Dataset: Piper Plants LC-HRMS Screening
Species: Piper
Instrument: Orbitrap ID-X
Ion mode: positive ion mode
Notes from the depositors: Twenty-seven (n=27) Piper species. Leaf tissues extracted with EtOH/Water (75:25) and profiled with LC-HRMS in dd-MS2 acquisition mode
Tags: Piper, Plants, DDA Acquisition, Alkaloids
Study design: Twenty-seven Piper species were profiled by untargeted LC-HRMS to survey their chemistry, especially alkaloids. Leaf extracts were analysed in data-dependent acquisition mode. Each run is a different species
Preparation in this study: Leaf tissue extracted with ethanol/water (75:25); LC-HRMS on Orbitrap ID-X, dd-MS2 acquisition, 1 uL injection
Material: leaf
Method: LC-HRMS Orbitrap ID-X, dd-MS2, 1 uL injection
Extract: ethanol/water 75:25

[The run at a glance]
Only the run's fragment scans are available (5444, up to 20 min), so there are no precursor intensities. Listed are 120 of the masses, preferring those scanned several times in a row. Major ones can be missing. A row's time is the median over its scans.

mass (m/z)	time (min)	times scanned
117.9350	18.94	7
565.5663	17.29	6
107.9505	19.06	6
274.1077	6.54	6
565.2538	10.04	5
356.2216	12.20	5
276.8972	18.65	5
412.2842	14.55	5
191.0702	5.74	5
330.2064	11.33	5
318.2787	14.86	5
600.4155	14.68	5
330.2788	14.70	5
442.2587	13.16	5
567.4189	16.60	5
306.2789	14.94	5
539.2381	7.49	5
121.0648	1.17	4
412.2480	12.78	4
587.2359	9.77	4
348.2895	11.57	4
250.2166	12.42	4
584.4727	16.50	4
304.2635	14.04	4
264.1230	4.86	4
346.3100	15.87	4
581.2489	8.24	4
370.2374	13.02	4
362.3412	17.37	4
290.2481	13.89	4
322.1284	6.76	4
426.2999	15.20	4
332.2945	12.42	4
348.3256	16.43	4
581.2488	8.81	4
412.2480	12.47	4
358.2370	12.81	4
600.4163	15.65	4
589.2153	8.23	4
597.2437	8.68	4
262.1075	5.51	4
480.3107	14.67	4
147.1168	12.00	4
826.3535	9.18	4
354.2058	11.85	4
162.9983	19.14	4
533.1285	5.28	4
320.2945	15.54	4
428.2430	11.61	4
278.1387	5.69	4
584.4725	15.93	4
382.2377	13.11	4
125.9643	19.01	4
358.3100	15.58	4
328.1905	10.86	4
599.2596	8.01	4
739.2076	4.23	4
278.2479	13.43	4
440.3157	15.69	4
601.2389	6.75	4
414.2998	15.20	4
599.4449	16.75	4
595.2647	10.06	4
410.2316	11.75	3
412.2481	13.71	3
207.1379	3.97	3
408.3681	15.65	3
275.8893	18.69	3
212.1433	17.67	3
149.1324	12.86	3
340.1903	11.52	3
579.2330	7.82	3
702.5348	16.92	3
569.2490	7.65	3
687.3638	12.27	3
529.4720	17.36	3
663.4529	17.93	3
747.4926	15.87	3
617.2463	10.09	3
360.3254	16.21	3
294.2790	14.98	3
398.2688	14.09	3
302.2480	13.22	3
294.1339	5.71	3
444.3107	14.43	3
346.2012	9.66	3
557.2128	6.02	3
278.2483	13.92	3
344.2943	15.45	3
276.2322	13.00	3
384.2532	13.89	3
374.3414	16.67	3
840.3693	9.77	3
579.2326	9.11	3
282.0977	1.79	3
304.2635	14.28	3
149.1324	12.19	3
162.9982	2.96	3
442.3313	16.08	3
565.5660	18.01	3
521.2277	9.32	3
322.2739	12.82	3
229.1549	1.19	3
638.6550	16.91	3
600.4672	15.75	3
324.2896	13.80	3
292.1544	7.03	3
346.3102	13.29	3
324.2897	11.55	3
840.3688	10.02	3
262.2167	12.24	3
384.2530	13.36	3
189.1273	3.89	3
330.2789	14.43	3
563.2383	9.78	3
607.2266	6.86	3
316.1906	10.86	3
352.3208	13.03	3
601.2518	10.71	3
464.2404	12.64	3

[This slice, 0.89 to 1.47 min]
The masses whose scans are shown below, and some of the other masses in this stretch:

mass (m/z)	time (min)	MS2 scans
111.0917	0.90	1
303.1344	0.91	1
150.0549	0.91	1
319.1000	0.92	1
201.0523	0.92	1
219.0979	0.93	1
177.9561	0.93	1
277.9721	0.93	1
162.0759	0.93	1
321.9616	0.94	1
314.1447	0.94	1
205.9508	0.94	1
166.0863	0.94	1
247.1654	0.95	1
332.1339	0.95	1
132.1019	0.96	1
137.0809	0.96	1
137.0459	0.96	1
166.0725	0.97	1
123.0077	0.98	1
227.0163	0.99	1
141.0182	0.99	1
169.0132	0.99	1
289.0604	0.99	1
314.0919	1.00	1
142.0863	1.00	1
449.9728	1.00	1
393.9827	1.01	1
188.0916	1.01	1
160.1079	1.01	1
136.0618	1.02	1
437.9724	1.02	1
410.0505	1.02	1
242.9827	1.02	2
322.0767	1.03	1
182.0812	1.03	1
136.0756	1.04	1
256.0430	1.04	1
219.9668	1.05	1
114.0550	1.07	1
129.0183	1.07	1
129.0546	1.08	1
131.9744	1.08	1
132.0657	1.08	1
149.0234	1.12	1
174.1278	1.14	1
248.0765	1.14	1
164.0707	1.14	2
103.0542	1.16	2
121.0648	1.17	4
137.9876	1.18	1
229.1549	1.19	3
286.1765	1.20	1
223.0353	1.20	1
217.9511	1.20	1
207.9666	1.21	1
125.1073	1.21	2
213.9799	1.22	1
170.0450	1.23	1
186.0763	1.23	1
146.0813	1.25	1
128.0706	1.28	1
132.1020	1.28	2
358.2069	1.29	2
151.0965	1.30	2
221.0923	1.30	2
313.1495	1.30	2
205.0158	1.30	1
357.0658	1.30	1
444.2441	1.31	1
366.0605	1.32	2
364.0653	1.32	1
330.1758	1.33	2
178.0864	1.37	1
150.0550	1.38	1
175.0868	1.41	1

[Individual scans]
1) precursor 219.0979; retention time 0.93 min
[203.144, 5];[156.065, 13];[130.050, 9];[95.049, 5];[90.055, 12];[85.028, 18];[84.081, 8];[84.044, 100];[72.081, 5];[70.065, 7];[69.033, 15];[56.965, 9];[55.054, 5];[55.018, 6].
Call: Likely formula C8H14N2O5 ([M+H]+, ion C8H15N2O5+). Confidence 0.97. Likely class: Carboxylic acids and derivatives.
Peak formulas, by exact mass: 55.018: C3H3O+; 55.054: C4H7+; 69.033: C4H5O+; 70.065: C4H8N+; 72.081: C4H10N+; 84.044: C4H6NO+; 84.081: C5H10N+; 85.028: C4H5O2+; 90.055: C3H8NO2+; 95.049: C6H7O+; 130.050: C5H8NO3+ (loss of C3H7NO2); 156.065: C7H10NO3+ (loss of CH5NO2)

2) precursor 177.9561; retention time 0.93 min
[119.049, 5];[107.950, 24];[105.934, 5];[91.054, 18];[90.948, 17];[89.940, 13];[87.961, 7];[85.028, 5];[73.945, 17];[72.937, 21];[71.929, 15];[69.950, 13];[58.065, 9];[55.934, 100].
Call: Reads as inorganic or metal-containing ion. Confidence 0.80.

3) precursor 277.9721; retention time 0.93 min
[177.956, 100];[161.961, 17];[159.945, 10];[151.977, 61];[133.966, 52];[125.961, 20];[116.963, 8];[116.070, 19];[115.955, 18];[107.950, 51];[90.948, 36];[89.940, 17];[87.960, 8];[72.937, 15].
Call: Reads as inorganic or metal-containing ion. Confidence 0.80.

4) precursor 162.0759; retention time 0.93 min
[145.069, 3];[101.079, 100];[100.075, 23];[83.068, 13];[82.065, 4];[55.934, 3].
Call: Likely formula C6H11NO4 ([M+H]+, ion C6H12NO4+). Much of the strong signal is not assigned to this ion.

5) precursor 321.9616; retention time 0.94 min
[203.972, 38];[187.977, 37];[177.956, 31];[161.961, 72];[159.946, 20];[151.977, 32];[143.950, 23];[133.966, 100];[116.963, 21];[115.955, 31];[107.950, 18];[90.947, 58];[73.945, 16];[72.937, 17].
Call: Reads as inorganic or metal-containing ion. Confidence 0.80.

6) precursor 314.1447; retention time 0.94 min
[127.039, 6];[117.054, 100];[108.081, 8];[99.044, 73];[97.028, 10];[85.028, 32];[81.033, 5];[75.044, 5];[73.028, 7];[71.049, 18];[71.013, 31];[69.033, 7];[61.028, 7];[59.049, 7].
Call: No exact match. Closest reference: 2-methylidene-4-[(2R,3R,4S,5S,6R)-3,4,5-trihydroxy-6-(hydroxymethyl)oxan-2-yl]oxybutanoic acid, C=C(CCOC1OC(CO)C(O)C(O)C1O)C(=O)O ([M+NH4]+ 296.1340), shifted by +18.0106 (+H2O). That gives C11H24NO9+. The formula is firmer than the structure.
Peak formulas, by exact mass: 59.049: C3H7O+; 61.028: C2H5O2+; 69.033: C4H5O+; 71.049: C4H7O+; 73.028: C3H5O2+; 75.044: C3H7O2+; 81.033: C5H5O+; 85.028: C4H5O2+; 97.028: C5H5O2+; 99.044: C5H7O2+; 117.054: C5H9O3+; 127.039: C6H7O3+

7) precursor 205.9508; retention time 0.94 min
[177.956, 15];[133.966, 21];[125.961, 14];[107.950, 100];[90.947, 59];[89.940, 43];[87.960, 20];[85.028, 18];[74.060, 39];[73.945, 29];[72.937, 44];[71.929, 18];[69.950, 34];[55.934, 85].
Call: Reads as inorganic or metal-containing ion. Confidence 0.80.

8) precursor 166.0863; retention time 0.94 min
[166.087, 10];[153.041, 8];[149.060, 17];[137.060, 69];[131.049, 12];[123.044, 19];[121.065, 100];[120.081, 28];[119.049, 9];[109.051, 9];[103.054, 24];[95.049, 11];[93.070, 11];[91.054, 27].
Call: Tentatively Norsalsolinol, Oc1cc2c(cc1O)CNCC2 (C9H11NO2, [M+H]+). Confidence 0.60. Likely class: Tetrahydroisoquinolines.
Structure candidates for C9H11NO2 [M+H]+, most likely first: Norsalsolinol, Oc1cc2c(cc1O)CNCC2 (60%); 5-methyl-2,3-dihydro-1H-isoindole-4,6-diol, Cc1c(O)cc2c(c1O)CNC2 (7%); 3-(azetidin-3-yl)benzene-1,2-diol, Oc1cccc(C2CNC2)c1O (7%); 1,2,3,4-tetrahydroisoquinoline-7,8-diol, Oc1ccc2c(c1O)CNCC2 (4%); other (22%)
Peak formulas, by exact mass: 91.054: C7H7+ (loss of C2H5NO2); 93.070: C7H9+ (loss of C2H3NO2); 95.049: C6H7O+ (loss of C3H5NO); 103.054: C8H7+ (loss of CH5NO2); 119.049: C8H7O+ (loss of CH5NO); 120.081: C8H10N+ (loss of CH2O2); 121.065: C8H9O+ (loss of CH3NO); 123.044: C7H7O2+ (loss of C2H5N); 131.049: C9H7O+ (loss of H2O + NH3); 137.060: C8H9O2+ (loss of CH3N); 149.060: C9H9O2+ (loss of NH3); 166.087: C9H12NO2+ (precursor)

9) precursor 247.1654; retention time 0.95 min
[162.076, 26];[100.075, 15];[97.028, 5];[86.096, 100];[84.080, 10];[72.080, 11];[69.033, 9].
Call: Ion formula probably C11H23N2O4+. Confidence 0.89.
Peak formulas, by exact mass: 69.033: C4H5O+; 72.080: C4H10N+; 84.080: C5H10N+; 86.096: C5H12N+; 97.028: C5H5O2+; 100.075: C5H10NO+; 162.076: C6H12NO4+ (loss of C5H11N)

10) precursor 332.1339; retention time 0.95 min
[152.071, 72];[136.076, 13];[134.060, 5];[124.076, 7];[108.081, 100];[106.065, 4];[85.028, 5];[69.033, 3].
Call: Composition C14H22NO8+; not identified further. Confidence 1.00. Likely class: Pyridines and derivatives.
Peak formulas, by exact mass: 85.028: C4H5O2+; 108.081: C7H10N+; 124.076: C7H10NO+; 134.060: C8H8NO+; 136.076: C8H10NO+; 152.071: C8H10NO2+

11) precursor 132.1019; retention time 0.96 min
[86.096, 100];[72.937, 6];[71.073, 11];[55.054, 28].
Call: Likely formula C6H13NO2 ([M+H]+, ion C6H14NO2+). Confidence 1.00. Likely class: Carboxylic acids and derivatives.
Structure candidates for C6H13NO2 [M+H]+, most likely first: N-Methylvaline, CNC(C(=O)O)C(C)C (40%); other (60%)
Peak formulas, by exact mass: 55.054: C4H7+ (loss of C2H7NO2); 86.096: C5H12N+ (loss of CH2O2)

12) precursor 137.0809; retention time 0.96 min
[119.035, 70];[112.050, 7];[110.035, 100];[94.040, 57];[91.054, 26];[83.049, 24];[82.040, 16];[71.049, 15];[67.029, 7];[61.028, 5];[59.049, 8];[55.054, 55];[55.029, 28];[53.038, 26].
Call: Ion formula probably C5H13O4+. Much of the strong signal is not assigned to this ion.

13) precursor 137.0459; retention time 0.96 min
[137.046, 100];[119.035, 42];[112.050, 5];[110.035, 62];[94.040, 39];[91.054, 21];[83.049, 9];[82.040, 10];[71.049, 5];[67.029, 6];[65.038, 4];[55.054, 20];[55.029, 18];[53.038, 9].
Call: C5H4N4O, [M+H]+: Hypoxanthine or an isomer (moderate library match). Oc1ncnc2[nH]cnc12. (Imidazopyrimidines).
Peak formulas, by exact mass: 55.029: C2H3N2+ (loss of C3H2N2O); 67.029: C3H3N2+ (loss of C2H2N2O); 82.040: C3H4N3+ (loss of C2HNO); 94.040: C4H4N3+ (loss of HNCO); 110.035: C4H4N3O+ (loss of HCN); 119.035: C5H3N4+ (loss of H2O); 137.046: C5H5N4O+ (precursor)

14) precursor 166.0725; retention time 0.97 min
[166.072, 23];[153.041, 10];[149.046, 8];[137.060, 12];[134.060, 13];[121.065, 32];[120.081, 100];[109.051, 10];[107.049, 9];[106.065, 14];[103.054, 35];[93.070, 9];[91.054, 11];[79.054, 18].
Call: Composition C6H8N5O+; not identified further. A better scan would help confirm this. Much of the strong signal is not assigned to this ion.

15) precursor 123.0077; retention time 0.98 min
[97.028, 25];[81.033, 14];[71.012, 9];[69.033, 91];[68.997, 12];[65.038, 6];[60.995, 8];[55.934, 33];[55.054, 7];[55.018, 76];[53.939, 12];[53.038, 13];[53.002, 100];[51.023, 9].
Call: Ion formula probably C6H3O3+. Much of the strong signal is not assigned to this ion.

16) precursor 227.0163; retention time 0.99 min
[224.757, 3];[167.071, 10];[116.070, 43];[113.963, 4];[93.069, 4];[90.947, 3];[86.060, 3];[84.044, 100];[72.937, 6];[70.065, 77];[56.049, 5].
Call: No annotation.

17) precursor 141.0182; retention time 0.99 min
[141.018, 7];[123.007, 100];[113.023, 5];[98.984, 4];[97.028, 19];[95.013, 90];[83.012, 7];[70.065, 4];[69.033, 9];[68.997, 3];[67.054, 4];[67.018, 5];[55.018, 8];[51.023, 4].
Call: Composition C6H5O4+; not identified further. Confidence 1.00.
Peak formulas, by exact mass: 55.018: C3H3O+ (loss of C3H2O3); 67.018: C4H3O+ (loss of C2H2O3); 69.033: C4H5O+ (loss of C2O3); 83.012: C4H3O2+ (loss of C2H2O2); 95.013: C5H3O2+ (loss of CH2O2); 97.028: C5H5O2+ (loss of CO2); 113.023: C5H5O3+ (loss of CO); 141.018: C6H5O4+ (precursor)

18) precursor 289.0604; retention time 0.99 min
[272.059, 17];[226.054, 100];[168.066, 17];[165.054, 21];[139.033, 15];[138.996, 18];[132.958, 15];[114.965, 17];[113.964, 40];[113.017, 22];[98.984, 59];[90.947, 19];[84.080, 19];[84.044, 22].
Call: Small ions: 168.066 C8H10NO3+, 84.080 C5H10N+, 84.044 C4H6NO+.

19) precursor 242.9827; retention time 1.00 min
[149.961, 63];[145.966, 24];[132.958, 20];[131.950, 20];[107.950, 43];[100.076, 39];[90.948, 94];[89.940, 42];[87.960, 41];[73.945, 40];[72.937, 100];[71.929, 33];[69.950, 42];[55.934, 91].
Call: Reads as inorganic or metal-containing ion. Confidence 0.80.

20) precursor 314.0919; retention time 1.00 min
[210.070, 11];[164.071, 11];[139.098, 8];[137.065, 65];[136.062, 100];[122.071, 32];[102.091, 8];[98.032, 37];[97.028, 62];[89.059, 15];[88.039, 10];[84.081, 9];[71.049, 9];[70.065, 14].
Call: [M+H]+ of C11H15N5O4S; a weak lead is 5'-Deoxy-5'-(methylsulfinyl)adenosine, C[S+]([O-])CC1OC(n2cnc3c(N)ncnc32)C(O)C1O or something close to it. Confidence 0.66. Likely class: 5'-deoxyribonucleosides.
Structure candidates for C11H15N5O4S [M+H]+, most likely first: 5'-Deoxy-5'-(methylsulfinyl)adenosine, C[S+]([O-])CC1OC(n2cnc3c(N)ncnc32)C(O)C1O (33%); other (67%)
Peak formulas, by exact mass: 70.065: C4H8N+; 71.049: C4H7O+; 84.081: C5H10N+; 88.039: C3H6NO2+; 89.059: C4H9O2+; 97.028: C5H5O2+; 102.091: C5H12NO+; 122.071: C6H8N3+; 136.062: C5H6N5+; 139.098: C6H11N4+; 164.071: C9H10NO2+; 210.070: C9H12N3OS+

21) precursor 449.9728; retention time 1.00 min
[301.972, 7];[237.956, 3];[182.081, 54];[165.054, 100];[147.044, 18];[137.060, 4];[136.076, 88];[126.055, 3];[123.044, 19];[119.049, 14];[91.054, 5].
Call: Reads as inorganic or metal-containing ion. A better scan would help confirm this. Confidence 0.78.

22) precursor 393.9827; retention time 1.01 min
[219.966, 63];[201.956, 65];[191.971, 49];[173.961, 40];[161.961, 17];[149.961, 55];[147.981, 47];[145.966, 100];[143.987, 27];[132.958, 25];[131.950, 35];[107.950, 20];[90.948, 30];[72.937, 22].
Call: Reads as inorganic or metal-containing ion. Confidence 0.80.

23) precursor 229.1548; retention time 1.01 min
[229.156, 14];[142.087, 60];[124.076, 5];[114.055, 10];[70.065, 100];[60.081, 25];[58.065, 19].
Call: Tentatively Tmap, CC(C(=O)N1CCCC1C(=O)[O-])[N+](C)(C)C (C11H21N2O3, [M]+). Confidence 0.69. Likely class: Carboxylic acids and derivatives.
Structure candidates for C11H20N2O3 [M]+, most likely first: Tmap, CC(C(=O)N1CCCC1C(=O)[O-])[N+](C)(C)C (69%); other (31%)
Peak formulas, by exact mass: 58.065: C3H8N+; 60.081: C3H10N+; 70.065: C4H8N+; 114.055: C5H8NO2+; 124.076: C7H10NO+; 229.156: C11H21N2O3+ (precursor)

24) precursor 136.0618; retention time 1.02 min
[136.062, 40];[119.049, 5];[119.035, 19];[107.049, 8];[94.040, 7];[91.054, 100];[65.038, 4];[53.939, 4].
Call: Composition C5H6N5+; not identified further. Much of the strong signal is not assigned to this ion.

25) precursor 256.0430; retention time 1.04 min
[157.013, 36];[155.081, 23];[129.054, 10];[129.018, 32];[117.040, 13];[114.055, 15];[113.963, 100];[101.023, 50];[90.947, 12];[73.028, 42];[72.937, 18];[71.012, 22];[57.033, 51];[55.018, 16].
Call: Ion formula probably C8H11NNaO7+. This ion alone may not settle the call. Confidence 0.62.
Peak formulas, by exact mass: 55.018: C3H3O+; 57.033: C3H5O+; 71.012: C3H3O2+; 73.028: C3H5O2+; 101.023: C4H5O3+; 114.055: C5H8NO2+; 129.018: C5H5O4+; 129.054: C6H9O3+; 157.013: C6H5O5+ (loss of C2H6NNaO2)

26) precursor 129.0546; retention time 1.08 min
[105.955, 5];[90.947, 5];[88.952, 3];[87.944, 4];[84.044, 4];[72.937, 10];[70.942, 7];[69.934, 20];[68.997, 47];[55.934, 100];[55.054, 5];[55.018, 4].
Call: Likely formula C6H8O3 ([M+H]+, ion C6H9O3+). Much of the strong signal is not assigned to this ion.

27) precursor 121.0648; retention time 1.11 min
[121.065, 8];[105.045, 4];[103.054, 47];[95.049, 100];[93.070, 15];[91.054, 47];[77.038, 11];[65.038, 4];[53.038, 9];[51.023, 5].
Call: Composition C8H9O+; not identified further. Confidence 1.00.
Peak formulas, by exact mass: 51.023: C4H3+ (loss of C4H6O); 53.038: C4H5+ (loss of C4H4O); 77.038: C6H5+ (loss of C2H4O); 91.054: C7H7+ (loss of CH2O); 93.070: C7H9+ (loss of CO); 95.049: C6H7O+ (loss of C2H2); 103.054: C8H7+ (loss of H2O); 121.065: C8H9O+ (precursor)

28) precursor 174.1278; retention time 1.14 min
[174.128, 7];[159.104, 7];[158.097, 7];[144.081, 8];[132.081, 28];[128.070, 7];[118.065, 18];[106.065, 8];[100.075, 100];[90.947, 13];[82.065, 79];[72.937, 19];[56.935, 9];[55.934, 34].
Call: Likely formula C12H15N ([M+H]+, ion C12H16N+). Much of the strong signal is not assigned to this ion.

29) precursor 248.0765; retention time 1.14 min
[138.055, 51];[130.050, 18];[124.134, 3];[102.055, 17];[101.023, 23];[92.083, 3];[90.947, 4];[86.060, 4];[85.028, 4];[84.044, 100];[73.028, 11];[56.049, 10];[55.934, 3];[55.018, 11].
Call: Tentatively N(2)-Succinylglutamate, O=C(O)CCC(=O)NC(CCC(=O)O)C(=O)O (C9H13NO7, [M+H]+). Confidence 0.62. Likely class: Carboxylic acids and derivatives.
Structure candidates for C9H13NO7 [M+H]+, most likely first: N(2)-Succinylglutamate, O=C(O)CCC(=O)NC(CCC(=O)O)C(=O)O (62%); other (38%)
Peak formulas, by exact mass: 55.018: C3H3O+; 56.049: C3H6N+; 73.028: C3H5O2+; 84.044: C4H6NO+; 101.023: C4H5O3+; 102.055: C4H8NO2+; 130.050: C5H8NO3+; 138.055: C7H8NO2+

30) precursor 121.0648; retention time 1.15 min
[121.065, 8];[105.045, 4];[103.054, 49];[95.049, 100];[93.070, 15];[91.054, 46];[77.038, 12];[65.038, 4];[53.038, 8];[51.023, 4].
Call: Composition C8H9O+; not identified further. Confidence 1.00.
Peak formulas, by exact mass: 51.023: C4H3+ (loss of C4H6O); 53.038: C4H5+ (loss of C4H4O); 77.038: C6H5+ (loss of C2H4O); 91.054: C7H7+ (loss of CH2O); 93.070: C7H9+ (loss of CO); 95.049: C6H7O+ (loss of C2H2); 103.054: C8H7+ (loss of H2O); 121.065: C8H9O+ (precursor)

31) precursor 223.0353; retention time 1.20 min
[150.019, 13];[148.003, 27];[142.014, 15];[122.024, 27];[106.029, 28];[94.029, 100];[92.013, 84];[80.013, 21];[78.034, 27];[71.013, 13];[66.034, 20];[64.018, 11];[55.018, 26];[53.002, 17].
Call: Ion formula probably C9H7N2O5+. Confidence 0.70.
Peak formulas, by exact mass: 53.002: C3HO+; 55.018: C3H3O+; 64.018: C4H2N+; 66.034: C4H4N+; 71.013: C3H3O2+; 78.034: C5H4N+; 80.013: C4H2NO+; 94.029: C5H4NO+; 106.029: C6H4NO+; 122.024: C6H4NO2+; 142.014: C5H4NO4+ (loss of C4H3NO); 150.019: C7H4NO3+ (loss of C2H3NO2)

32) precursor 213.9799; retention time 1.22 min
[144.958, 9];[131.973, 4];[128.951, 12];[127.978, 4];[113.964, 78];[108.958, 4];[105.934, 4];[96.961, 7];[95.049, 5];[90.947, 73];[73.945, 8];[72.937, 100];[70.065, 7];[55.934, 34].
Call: Reads as inorganic or metal-containing ion. Confidence 0.65.

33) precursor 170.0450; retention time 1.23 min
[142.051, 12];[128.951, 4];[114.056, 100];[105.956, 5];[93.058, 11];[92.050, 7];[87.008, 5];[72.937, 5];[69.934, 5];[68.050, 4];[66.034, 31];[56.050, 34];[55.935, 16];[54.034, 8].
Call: Ion formula probably C7H8NO4+. The call may need more than this one scan. Confidence 0.81.
Peak formulas, by exact mass: 54.034: C3H4N+; 56.050: C3H6N+; 66.034: C4H4N+; 87.008: C3H3O3+ (loss of C4H5NO); 92.050: C6H6N+ (loss of CH2O4); 114.056: C5H8NO2+ (loss of C2O2)

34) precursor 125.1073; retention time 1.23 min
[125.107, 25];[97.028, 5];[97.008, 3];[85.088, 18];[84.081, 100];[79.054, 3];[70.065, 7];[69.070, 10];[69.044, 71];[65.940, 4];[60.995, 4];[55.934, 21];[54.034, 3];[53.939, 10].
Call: Composition C7H13N2+; not identified further. Confidence 1.00.
Peak formulas, by exact mass: 69.044: C3H5N2+ (loss of C4H8); 69.070: C5H9+ (loss of C2H4N2); 70.065: C4H8N+ (loss of C3H5N); 84.081: C5H10N+ (loss of C2H3N); 125.107: C7H13N2+ (precursor)

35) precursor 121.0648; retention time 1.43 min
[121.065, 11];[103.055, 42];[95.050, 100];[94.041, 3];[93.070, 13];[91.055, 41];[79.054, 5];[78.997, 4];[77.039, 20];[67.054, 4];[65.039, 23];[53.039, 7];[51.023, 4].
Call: Composition C8H9O+; not identified further. Confidence 1.00.
Peak formulas, by exact mass: 51.023: C4H3+ (loss of C4H6O); 53.039: C4H5+ (loss of C4H4O); 65.039: C5H5+ (loss of C3H4O); 77.039: C6H5+ (loss of C2H4O); 79.054: C6H7+ (loss of C2H2O); 91.055: C7H7+ (loss of CH2O); 93.070: C7H9+ (loss of CO); 95.050: C6H7O+ (loss of C2H2); 103.055: C8H7+ (loss of H2O); 121.065: C8H9O+ (precursor)

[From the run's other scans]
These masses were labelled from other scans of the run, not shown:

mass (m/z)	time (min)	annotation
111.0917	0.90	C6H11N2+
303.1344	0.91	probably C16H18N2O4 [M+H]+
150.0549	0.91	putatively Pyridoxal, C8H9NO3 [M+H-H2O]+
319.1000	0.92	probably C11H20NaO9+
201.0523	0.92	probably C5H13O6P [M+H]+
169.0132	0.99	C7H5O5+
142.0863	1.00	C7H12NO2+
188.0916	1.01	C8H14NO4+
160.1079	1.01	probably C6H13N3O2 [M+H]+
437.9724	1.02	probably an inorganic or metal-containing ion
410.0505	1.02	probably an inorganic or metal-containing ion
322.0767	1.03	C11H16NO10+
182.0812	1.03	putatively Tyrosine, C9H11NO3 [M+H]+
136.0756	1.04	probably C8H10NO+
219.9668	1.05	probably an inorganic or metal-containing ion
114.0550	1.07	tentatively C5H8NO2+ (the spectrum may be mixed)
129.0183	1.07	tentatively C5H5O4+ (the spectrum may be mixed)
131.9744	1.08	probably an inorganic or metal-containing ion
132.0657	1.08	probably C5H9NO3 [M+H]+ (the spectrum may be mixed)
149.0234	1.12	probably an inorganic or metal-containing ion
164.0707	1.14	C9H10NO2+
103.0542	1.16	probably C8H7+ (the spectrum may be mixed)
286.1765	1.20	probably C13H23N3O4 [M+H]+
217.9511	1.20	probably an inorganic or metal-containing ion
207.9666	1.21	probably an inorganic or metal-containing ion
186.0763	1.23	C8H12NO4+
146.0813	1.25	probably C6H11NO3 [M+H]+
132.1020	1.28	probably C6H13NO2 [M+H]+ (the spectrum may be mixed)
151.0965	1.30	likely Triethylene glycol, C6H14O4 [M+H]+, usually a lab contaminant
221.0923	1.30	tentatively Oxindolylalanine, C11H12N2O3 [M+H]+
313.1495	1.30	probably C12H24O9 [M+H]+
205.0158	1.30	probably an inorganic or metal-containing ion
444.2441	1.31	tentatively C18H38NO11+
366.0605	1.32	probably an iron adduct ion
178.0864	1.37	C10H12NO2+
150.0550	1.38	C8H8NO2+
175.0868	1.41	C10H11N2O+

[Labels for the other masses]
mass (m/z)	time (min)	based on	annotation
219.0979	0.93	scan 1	probably C8H14N2O5 [M+H]+
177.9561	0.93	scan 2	probably an inorganic or metal-containing ion
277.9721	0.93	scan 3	probably an inorganic or metal-containing ion
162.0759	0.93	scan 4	probably C6H11NO4 [M+H]+ (the spectrum may be mixed)
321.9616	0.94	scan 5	probably an inorganic or metal-containing ion
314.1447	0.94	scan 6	C11H24NO9+
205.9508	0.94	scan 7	probably an inorganic or metal-containing ion
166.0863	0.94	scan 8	tentatively Norsalsolinol, C9H11NO2 [M+H]+
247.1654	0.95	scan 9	tentatively C11H23N2O4+
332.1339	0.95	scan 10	C14H22NO8+
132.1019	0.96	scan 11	probably C6H13NO2 [M+H]+
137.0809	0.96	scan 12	tentatively C5H13O4+ (the spectrum may be mixed)
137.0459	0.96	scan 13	tentatively Hypoxanthine or an isomer, C5H4N4O [M+H]+
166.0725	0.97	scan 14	probably C6H8N5O+ (the spectrum may be mixed)
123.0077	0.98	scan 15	tentatively C6H3O3+ (the spectrum may be mixed)
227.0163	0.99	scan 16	unknown
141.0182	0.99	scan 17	C6H5O4+
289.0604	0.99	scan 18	unknown
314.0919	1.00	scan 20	tentatively 5'-Deoxy-5'-(methylsulfinyl)adenosine or an isomer, C11H15N5O4S [M+H]+
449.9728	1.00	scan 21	probably an inorganic or metal-containing ion
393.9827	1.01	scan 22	probably an inorganic or metal-containing ion
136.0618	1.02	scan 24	probably C5H6N5+ (the spectrum may be mixed)
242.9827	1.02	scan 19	probably an inorganic or metal-containing ion
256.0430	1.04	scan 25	tentatively C8H11NNaO7+
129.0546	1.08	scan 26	probably C6H8O3 [M+H]+ (the spectrum may be mixed)
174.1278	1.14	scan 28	probably C12H15N [M+H]+ (the spectrum may be mixed)
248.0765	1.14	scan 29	tentatively N(2)-Succinylglutamate, C9H13NO7 [M+H]+
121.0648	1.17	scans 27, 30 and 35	C8H9O+
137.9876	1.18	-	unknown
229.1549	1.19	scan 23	tentatively Tmap, C11H21N2O3 [M]+
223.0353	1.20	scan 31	tentatively C9H7N2O5+
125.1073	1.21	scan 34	C7H13N2+
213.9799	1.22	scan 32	probably an inorganic or metal-containing ion
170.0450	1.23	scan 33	tentatively C7H8NO4+
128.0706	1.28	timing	probably [M+H-H2O]+ of the molecule that gives 146.0813 (C6H11NO3)
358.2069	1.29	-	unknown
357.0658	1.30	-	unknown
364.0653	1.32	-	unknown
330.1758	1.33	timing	probably [M+NH4]+ of the molecule that gives 313.1495 (C12H24O9)

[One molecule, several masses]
- At 1.25 min, 2 masses probably come from one molecule, C6H11NO3: 146.0813 [M+H]+ and 128.0706 [M+H-H2O]+.
- At 1.30 min, 2 masses probably come from one molecule, C12H24O9: 313.1495 [M+H]+ and 330.1758 [M+NH4]+.